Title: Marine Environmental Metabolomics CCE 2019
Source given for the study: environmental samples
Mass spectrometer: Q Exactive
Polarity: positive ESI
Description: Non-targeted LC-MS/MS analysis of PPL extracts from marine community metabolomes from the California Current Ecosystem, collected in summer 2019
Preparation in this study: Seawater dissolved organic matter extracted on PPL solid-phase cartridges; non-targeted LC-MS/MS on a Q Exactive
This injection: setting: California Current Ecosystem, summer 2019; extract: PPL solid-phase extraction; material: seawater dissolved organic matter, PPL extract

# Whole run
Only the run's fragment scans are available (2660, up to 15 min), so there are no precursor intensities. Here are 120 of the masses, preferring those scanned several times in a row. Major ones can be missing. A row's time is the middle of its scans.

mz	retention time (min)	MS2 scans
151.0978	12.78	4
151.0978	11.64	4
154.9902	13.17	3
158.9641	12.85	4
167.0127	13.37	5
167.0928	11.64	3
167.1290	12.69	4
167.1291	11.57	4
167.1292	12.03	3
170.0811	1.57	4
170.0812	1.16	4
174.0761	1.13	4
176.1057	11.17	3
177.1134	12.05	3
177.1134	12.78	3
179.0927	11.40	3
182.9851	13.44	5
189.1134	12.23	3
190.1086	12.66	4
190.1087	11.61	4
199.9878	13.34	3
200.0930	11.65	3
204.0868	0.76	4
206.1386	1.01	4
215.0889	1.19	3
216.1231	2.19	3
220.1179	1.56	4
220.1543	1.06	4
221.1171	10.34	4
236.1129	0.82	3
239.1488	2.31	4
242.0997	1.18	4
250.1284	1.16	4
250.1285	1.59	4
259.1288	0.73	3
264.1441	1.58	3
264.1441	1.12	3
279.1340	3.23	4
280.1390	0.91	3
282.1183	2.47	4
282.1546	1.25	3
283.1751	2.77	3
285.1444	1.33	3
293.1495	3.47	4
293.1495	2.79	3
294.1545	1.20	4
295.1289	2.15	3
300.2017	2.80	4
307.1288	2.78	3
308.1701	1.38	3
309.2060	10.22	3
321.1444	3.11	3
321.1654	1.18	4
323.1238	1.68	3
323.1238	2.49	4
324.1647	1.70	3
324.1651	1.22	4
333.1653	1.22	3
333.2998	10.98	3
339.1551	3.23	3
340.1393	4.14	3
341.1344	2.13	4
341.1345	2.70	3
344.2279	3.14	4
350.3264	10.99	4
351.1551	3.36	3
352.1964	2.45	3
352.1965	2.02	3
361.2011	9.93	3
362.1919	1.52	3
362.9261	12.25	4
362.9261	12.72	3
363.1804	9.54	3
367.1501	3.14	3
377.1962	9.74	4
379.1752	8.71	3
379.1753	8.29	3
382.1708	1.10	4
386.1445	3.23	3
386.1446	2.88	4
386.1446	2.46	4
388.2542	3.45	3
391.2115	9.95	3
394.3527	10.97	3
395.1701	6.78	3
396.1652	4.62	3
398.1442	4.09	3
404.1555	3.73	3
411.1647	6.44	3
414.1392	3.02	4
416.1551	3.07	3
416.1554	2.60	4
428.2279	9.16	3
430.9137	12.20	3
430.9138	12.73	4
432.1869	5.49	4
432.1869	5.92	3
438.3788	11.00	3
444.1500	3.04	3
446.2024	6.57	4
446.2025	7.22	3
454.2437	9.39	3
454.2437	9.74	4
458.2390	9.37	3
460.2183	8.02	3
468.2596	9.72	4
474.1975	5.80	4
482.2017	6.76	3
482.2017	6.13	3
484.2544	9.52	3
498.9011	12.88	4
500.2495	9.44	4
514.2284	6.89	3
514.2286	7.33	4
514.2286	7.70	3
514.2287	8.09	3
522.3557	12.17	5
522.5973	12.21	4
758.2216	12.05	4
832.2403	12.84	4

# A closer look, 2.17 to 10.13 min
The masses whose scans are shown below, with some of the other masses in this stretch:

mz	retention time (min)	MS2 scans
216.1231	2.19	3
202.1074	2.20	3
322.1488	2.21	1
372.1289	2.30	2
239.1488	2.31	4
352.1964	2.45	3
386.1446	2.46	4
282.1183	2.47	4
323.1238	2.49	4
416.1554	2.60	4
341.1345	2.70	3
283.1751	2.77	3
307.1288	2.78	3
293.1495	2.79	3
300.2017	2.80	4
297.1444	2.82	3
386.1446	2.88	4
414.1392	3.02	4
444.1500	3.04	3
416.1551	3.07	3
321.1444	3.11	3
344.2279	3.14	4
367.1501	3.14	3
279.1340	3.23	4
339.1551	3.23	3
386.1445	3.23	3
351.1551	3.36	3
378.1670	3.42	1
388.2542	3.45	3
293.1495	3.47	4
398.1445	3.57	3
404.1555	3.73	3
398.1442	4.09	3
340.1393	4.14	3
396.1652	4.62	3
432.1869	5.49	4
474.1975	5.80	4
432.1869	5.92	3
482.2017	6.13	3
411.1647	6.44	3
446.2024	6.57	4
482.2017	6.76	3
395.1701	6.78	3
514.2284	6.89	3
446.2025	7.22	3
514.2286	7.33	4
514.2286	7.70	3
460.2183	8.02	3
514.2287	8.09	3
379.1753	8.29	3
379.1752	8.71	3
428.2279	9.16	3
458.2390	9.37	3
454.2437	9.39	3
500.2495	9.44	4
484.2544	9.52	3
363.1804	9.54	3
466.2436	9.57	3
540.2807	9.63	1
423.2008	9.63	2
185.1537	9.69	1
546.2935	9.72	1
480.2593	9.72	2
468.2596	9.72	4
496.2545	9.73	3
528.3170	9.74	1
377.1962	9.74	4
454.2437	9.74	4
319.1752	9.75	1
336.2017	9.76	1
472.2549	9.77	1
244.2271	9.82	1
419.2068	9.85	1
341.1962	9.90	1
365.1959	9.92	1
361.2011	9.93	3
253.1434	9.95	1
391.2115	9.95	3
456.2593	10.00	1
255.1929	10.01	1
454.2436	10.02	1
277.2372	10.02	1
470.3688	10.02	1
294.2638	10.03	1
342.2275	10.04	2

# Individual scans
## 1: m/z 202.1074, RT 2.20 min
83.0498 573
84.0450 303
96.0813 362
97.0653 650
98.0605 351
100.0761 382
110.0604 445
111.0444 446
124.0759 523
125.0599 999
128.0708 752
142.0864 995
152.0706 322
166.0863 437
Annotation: Composition C9H16NO4+; not identified further. May be an in-source fragment. (p = 1.00).
Annotated peaks: 83.0498 C5H7O+; 84.0450 C4H6NO+; 96.0813 C6H10N+; 97.0653 C6H9O+; 98.0605 C5H8NO+; 100.0761 C5H10NO+; 110.0604 C6H8NO+; 111.0444 C6H7O2+; 124.0759 C7H10NO+; 125.0599 C7H9O2+; 128.0708 C6H10NO2+; 142.0864 C7H12NO2+; 152.0706 C8H10NO2+; 166.0863 C9H12NO2+

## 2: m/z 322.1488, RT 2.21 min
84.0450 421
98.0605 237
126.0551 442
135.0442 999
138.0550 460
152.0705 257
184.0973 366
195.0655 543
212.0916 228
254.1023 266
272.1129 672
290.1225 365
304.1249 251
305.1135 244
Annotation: Likely formula C13H23NO8 ([M+H]+, ion C13H24NO8+). (p = 0.90).
Annotated peaks: 84.0450 C4H6NO+; 98.0605 C5H8NO+; 126.0551 C6H8NO2+; 135.0442 C8H7O2+; 138.0550 C7H8NO2+; 152.0705 C8H10NO2+; 184.0973 C9H14NO3+; 195.0655 C10H11O4+; 212.0916 C10H14NO4+; 254.1023 C12H16NO5+; 272.1129 C12H18NO6+

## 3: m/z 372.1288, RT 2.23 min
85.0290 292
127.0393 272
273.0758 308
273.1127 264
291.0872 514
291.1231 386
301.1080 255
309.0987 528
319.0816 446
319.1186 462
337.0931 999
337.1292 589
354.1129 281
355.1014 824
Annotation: Composition C16H22NO9+; not identified further. (p = 1.00).
Annotated peaks: 85.0290 C4H5O2+; 127.0393 C6H7O3+; 273.0758 C15H13O5+; 291.0872 C15H15O6+; 309.0987 C15H17O7+; 319.0816 C16H15O7+; 337.0931 C16H17O8+

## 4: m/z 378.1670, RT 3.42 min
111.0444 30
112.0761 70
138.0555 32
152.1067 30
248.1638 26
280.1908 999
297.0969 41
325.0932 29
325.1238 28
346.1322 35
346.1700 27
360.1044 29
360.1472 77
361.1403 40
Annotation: Precursor loses H3PO4 to 280.1908. Low-mass fragments fit 112.0761 C6H10NO+.

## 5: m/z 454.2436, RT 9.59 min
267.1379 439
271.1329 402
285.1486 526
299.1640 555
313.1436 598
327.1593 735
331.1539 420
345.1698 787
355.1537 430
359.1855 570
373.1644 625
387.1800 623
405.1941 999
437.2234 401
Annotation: Likely formula C23H32O8 ([M+NH4]+, ion C23H36NO8+).

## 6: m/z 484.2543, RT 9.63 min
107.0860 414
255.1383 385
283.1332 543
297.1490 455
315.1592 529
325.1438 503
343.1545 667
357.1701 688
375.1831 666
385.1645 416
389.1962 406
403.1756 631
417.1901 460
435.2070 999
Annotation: Likely formula C24H34O9 ([M+NH4]+, ion C24H38NO9+). (p = 0.98).
Annotated peaks: 107.0860 C8H11+; 255.1383 C17H19O2+; 357.1701 C21H25O5+; 385.1645 C22H25O6+; 389.1962 C22H29O6+; 403.1756 C22H27O7+

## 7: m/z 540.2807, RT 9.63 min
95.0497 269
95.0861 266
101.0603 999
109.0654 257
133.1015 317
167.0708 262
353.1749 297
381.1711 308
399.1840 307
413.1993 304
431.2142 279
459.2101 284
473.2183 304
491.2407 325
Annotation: Tentative composition C27H42NO10+. (p = 0.57).
Annotated peaks: 95.0497 C6H7O+; 95.0861 C7H11+; 101.0603 C5H9O2+; 109.0654 C7H9O+; 133.1015 C10H13+; 167.0708 C9H11O3+; 459.2101 C21H33NO10+•; 473.2183 C26H33O8+

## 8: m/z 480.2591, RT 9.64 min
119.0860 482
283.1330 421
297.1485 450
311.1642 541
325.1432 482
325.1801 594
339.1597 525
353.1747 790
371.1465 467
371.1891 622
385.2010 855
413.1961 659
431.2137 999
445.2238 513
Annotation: Composition C25H38NO8+; not identified further. (p = 1.00).
Annotated peaks: 119.0860 C9H11+; 353.1747 C22H25O4+; 385.2010 C23H29O5+; 413.1961 C24H29O6+; 445.2238 C25H33O7+

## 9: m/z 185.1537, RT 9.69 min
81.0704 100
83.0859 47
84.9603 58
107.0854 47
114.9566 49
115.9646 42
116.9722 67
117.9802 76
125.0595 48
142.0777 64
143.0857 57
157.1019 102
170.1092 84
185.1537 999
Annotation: Likely formula C11H20O2 ([M+H]+, ion C11H21O2+).

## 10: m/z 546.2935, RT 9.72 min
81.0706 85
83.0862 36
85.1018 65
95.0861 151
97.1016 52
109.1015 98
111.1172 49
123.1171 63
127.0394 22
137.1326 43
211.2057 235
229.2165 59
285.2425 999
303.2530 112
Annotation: Tentatively the lipid SQMG 14:0 (C23H44O11S, [M+NH4]+). (p = 0.66).
Annotated peaks: 81.0706 C6H9+; 85.1018 C6H13+; 95.0861 C7H11+; 97.1016 C7H13+; 109.1015 C8H13+; 111.1172 C8H15+; 123.1171 C9H15+; 137.1326 C10H17+; 211.2057 C14H27O+; 229.2165 C14H29O2+; 285.2425 C17H33O3+; 303.2530 C17H35O4+

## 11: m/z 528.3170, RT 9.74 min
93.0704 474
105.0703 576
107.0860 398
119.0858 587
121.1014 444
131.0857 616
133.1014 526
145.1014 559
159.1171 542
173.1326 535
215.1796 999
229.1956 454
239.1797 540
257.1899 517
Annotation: Tentative composition C27H46NO9+. (p = 0.60).
Annotated peaks: 93.0704 C7H9+; 105.0703 C8H9+; 107.0860 C8H11+; 119.0858 C9H11+; 121.1014 C9H13+; 131.0857 C10H11+; 133.1014 C10H13+; 145.1014 C11H13+; 159.1171 C12H15+; 173.1326 C13H17+; 215.1796 C16H23+; 229.1956 C17H25+; 239.1797 C18H23+; 257.1899 C18H25O+

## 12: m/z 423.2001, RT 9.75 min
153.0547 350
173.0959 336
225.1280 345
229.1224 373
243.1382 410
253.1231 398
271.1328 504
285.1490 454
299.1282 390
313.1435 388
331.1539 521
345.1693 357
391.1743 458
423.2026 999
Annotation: Likely formula C22H30O8 ([M+H]+, ion C22H31O8+). (p = 0.86).
Annotated peaks: 153.0547 C8H9O3+; 173.0959 C12H13O+; 225.1280 C16H17O+; 229.1224 C15H17O2+; 243.1382 C16H19O2+; 271.1328 C17H19O3+; 285.1490 C18H21O3+; 313.1435 C19H21O4+; 423.2026 C22H31O8+ precursor

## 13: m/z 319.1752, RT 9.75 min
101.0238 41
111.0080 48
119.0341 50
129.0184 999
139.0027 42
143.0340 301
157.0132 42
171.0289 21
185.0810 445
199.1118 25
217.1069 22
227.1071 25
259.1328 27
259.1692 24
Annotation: Likely formula C15H26O7 ([M+H]+, ion C15H27O7+). (p = 0.98). Likely class: Carboxylic acids and derivatives.
Possible structures for C15H26O7 [M+H]+ (probability): CCCCOC(=O)CC(O)(CC(=O)OCCCC)C(=O)OC (in silico): 12%; CCCCOC(=O)CC(O)(CC(=O)OC)C(=O)OCCCC (in silico): 7%; CCCCOC(CC(=O)OC)(CC(=O)OCCC)C(=O)OC: 3%; not listed: 78%
Annotated peaks: 101.0238 C4H5O3+; 111.0080 C5H3O3+; 119.0341 C4H7O4+; 129.0184 C5H5O4+; 143.0340 C6H7O4+; 157.0132 C6H5O5+; 185.0810 C9H13O4+

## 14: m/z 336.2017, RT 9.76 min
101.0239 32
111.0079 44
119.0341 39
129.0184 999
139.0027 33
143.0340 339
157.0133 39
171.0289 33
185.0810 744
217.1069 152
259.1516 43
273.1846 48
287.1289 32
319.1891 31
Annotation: Comes out with scan 13, and the two masses fit one molecule, C15H26O7, as [M+H]+ there and [M+NH4]+ here. So this ion is probably C15H30NO7+.
Possible structures for C15H26O7 [M+NH4]+ (probability): CCCCOC(=O)CC(O)(CC(=O)OCCCC)C(=O)OC (in silico): 8%; CCCCOC(=O)CC(O)(CC(=O)OC)C(=O)OCCCC (in silico): 4%; not listed: 88%
Annotated peaks: 111.0079 C5H3O3+; 129.0184 C5H5O4+; 143.0340 C6H7O4+; 217.1069 C10H17O5+

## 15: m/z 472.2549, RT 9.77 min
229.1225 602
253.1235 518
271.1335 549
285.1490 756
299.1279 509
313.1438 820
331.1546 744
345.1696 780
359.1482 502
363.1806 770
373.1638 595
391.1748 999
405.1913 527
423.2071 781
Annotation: Likely formula C23H34O9 ([M+NH4]+, ion C23H38NO9+). (p = 0.93).
Annotated peaks: 229.1225 C15H17O2+; 253.1235 C17H17O2+; 345.1696 C20H25O5+; 363.1806 C20H27O6+; 405.1913 C22H29O7+

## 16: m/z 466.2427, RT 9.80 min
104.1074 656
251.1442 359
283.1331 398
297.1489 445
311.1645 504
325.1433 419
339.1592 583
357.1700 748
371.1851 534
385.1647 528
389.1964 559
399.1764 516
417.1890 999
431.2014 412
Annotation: Composition C24H36NO8+; not identified further. (p = 1.00).
Annotated peaks: 251.1442 C18H19O+; 339.1592 C21H23O4+; 357.1700 C21H25O5+; 385.1647 C22H25O6+; 389.1964 C22H29O6+

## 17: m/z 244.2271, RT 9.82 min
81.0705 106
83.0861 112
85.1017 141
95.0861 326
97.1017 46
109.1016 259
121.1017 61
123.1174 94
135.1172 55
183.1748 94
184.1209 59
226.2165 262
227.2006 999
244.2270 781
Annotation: [M+H]+ of C14H29NO2; a weak lead is N-lauroylethanolamine, CCCCCCCCCCCC(=O)NCCO or something close to it. (p = 0.50). Likely class: Organonitrogen compounds.
Annotated peaks: 81.0705 C6H9+; 83.0861 C6H11+; 85.1017 C6H13+; 95.0861 C7H11+; 97.1017 C7H13+; 109.1016 C8H13+; 121.1017 C9H13+; 123.1174 C9H15+; 183.1748 C12H23O+; 226.2165 C14H28NO+; 227.2006 C14H27O2+; 244.2270 C14H30NO2+ precursor

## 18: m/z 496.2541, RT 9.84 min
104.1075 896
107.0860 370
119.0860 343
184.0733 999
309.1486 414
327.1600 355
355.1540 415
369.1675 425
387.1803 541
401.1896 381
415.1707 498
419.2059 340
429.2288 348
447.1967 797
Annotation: Low-mass fragments fit 119.0860 C9H11+, 107.0860 C8H11+, 104.1075 C5H14NO+. Often a marker: 104.1075 (choline); isomers are possible.

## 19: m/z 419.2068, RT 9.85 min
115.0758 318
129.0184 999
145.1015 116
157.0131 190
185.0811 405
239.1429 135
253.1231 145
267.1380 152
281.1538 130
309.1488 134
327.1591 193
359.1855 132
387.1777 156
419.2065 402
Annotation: Tentative composition C23H31O7+. A better scan would help confirm this. (p = 0.89).
Possible structures for C23H30O7 [M+H]+ (probability): CCOC1CC(C(=O)OC)C2(C)CCC3C(=O)OC(c4ccoc4)CC3(C)C2C1=O: 16%; not listed: 84%
Annotated peaks: 115.0758 C6H11O2+; 129.0184 C5H5O4+; 145.1015 C11H13+; 157.0131 C6H5O5+; 185.0811 C9H13O4+; 239.1429 C17H19O+; 253.1231 C17H17O2+; 267.1380 C18H19O2+; 281.1538 C19H21O2+; 309.1488 C20H21O3+; 327.1591 C20H23O4+; 359.1855 C21H27O5+; 419.2065 C23H31O7+ precursor

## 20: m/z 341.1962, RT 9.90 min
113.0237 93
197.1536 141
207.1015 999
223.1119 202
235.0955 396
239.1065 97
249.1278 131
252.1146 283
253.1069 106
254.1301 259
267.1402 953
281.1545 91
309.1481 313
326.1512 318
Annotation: Composition C18H29O6+; not identified further. A better scan would help confirm this.

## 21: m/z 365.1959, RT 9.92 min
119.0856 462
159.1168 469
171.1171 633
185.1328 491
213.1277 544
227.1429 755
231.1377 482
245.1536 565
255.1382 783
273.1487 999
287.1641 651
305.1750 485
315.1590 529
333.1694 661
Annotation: Likely formula C20H28O6 ([M+H]+, ion C20H29O6+). (p = 0.86).
Annotated peaks: 119.0856 C9H11+; 159.1168 C12H15+; 171.1171 C13H15+; 185.1328 C14H17+; 213.1277 C15H17O+; 227.1429 C16H19O+; 245.1536 C16H21O2+; 255.1382 C17H19O2+; 273.1487 C17H21O3+; 305.1750 C18H25O4+

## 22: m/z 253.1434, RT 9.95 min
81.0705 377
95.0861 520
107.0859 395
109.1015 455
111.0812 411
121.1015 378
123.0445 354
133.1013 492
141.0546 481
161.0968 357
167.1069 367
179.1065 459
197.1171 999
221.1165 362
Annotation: Likely formula C14H20O4 ([M+H]+, ion C14H21O4+). (p = 0.83).
Annotated peaks: 81.0705 C6H9+; 95.0861 C7H11+; 107.0859 C8H11+; 109.1015 C8H13+; 111.0812 C7H11O+; 121.1015 C9H13+; 123.0445 C7H7O2+; 133.1013 C10H13+; 141.0546 C7H9O3+; 161.0968 C11H13O+; 167.1069 C10H15O2+; 179.1065 C11H15O2+; 197.1171 C11H17O3+

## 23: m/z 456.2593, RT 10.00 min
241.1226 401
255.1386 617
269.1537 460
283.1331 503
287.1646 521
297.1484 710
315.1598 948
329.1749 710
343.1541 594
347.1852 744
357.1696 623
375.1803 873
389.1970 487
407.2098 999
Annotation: Likely formula C23H34O8 ([M+NH4]+, ion C23H38NO8+). (p = 0.97).
Annotated peaks: 241.1226 C16H17O2+; 329.1749 C20H25O4+; 343.1541 C20H23O5+; 357.1696 C21H25O5+; 375.1803 C21H27O6+; 389.1970 C22H29O6+

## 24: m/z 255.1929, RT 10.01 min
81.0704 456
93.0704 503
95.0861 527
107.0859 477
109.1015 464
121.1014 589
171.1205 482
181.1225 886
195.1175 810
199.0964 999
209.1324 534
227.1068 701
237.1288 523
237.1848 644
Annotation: Tentative composition C13H28NaO3+. Another ion of the same compound would help confirm this.

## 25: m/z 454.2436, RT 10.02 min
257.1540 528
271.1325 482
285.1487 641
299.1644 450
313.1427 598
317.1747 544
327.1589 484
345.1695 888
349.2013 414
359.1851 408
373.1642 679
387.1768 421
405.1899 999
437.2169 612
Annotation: Likely formula C23H32O8 ([M+NH4]+, ion C23H36NO8+). (p = 0.95).
Annotated peaks: 257.1540 C17H21O2+; 317.1747 C19H25O4+; 349.2013 C20H29O5+; 437.2169 C23H33O8+

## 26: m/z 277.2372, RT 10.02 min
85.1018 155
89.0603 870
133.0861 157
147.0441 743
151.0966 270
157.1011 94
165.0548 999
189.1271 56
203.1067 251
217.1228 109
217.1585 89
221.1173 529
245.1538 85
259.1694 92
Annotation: Composition C15H33O4+; not identified further.

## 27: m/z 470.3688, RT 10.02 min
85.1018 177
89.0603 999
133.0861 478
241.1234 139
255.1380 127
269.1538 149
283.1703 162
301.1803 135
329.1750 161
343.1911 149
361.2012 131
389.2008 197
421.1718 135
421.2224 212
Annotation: Tentative composition C23H52NO8+. (p = 0.54).
Annotated peaks: 85.1018 C6H13+; 89.0603 C4H9O2+; 133.0861 C6H13O3+

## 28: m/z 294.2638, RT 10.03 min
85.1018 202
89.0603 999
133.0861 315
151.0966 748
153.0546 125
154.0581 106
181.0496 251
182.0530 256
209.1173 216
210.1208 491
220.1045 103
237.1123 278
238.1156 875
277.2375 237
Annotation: Likely formula C15H32O4 ([M+NH4]+, ion C15H36NO4+).

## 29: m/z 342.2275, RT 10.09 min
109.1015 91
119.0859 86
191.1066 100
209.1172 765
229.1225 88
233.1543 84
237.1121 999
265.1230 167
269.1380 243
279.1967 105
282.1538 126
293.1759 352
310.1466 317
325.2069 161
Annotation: Composition C18H32NO5+; not identified further. A better scan would help confirm this.

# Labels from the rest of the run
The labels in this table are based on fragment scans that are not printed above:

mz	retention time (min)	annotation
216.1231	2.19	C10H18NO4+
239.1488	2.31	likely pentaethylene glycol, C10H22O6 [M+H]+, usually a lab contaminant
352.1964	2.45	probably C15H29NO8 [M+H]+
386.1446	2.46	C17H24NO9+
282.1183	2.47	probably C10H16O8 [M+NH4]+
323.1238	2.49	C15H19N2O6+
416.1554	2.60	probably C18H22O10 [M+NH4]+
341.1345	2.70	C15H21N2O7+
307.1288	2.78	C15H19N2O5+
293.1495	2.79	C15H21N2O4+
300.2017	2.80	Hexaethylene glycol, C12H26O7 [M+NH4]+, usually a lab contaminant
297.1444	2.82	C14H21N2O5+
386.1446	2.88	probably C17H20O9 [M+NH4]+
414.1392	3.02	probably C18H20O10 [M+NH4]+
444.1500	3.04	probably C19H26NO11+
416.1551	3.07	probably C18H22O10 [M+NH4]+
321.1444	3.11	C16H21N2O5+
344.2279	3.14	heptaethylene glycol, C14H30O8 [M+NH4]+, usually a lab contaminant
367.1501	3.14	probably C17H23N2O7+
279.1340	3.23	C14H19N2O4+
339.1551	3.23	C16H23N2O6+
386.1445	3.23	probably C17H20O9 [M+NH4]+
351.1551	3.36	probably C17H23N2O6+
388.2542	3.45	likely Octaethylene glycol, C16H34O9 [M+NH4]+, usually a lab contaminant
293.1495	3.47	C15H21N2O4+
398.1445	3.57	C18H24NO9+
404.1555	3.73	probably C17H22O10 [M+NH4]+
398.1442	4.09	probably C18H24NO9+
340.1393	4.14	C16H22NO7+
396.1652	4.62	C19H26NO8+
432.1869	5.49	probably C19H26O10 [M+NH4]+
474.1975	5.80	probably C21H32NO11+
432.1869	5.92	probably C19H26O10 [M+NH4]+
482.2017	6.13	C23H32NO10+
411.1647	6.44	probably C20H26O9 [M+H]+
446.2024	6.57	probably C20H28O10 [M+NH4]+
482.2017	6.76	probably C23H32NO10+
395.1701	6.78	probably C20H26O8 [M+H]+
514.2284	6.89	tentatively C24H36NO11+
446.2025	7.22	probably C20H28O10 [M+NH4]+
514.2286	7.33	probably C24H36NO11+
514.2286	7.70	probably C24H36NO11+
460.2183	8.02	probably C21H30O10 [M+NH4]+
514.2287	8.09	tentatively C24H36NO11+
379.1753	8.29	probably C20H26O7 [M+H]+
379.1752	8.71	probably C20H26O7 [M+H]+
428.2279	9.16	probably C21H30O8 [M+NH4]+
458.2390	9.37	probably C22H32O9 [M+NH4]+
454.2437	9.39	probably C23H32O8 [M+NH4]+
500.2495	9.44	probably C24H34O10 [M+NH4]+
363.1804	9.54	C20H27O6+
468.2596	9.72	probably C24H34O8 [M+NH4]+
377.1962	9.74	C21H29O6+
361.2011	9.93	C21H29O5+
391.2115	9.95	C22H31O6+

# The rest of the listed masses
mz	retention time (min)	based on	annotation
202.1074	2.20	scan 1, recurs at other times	C9H16NO4+ (perhaps background, or a peak's tail)
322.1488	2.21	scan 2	probably C13H23NO8 [M+H]+
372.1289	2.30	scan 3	C16H22NO9+
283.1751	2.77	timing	probably [M+H]+ of the molecule that gives 300.2017 (Hexaethylene glycol), usually a lab contaminant
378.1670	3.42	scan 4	no label
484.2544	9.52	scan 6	probably C24H34O9 [M+NH4]+
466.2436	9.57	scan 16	C24H36NO8+
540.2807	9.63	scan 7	tentatively C27H42NO10+
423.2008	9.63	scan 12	probably C22H30O8 [M+H]+
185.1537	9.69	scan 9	probably C11H20O2 [M+H]+
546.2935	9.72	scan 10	tentatively SQMG 14:0, C23H44O11S [M+NH4]+
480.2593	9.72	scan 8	C25H38NO8+
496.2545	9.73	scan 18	no label
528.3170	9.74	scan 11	tentatively C27H46NO9+
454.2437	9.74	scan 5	probably C23H32O8 [M+NH4]+
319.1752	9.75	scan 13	probably C15H26O7 [M+H]+
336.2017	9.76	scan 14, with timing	probably [M+NH4]+ of the molecule that gives 319.1752 (C15H26O7)
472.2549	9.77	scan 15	probably C23H34O9 [M+NH4]+
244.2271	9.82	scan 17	tentatively N-lauroylethanolamine or an isomer, C14H29NO2 [M+H]+
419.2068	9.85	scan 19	tentatively C23H31O7+
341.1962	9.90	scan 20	probably C18H29O6+
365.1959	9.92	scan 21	probably C20H28O6 [M+H]+
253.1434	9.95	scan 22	probably C14H20O4 [M+H]+
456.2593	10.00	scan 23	probably C23H34O8 [M+NH4]+
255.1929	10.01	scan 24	tentatively C13H28NaO3+
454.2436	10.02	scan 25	probably C23H32O8 [M+NH4]+
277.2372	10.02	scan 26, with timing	probably [M+H]+ of the molecule that gives 294.2638 (C15H32O4)
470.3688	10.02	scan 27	tentatively C23H52NO8+
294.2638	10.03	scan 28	probably C15H32O4 [M+NH4]+
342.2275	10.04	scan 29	probably C18H32NO5+

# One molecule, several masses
- At 2.80 min, 2 masses probably come from one molecule, Hexaethylene glycol (C12H26O7), usually a lab contaminant: 300.2017 [M+NH4]+ and 283.1751 [M+H]+.
- At 9.75 min, 2 masses probably come from one molecule, C15H26O7: 319.1752 [M+H]+ and 336.2017 [M+NH4]+.
- At 10.03 min, 2 masses probably come from one molecule, C15H32O4: 294.2638 [M+NH4]+ and 277.2372 [M+H]+.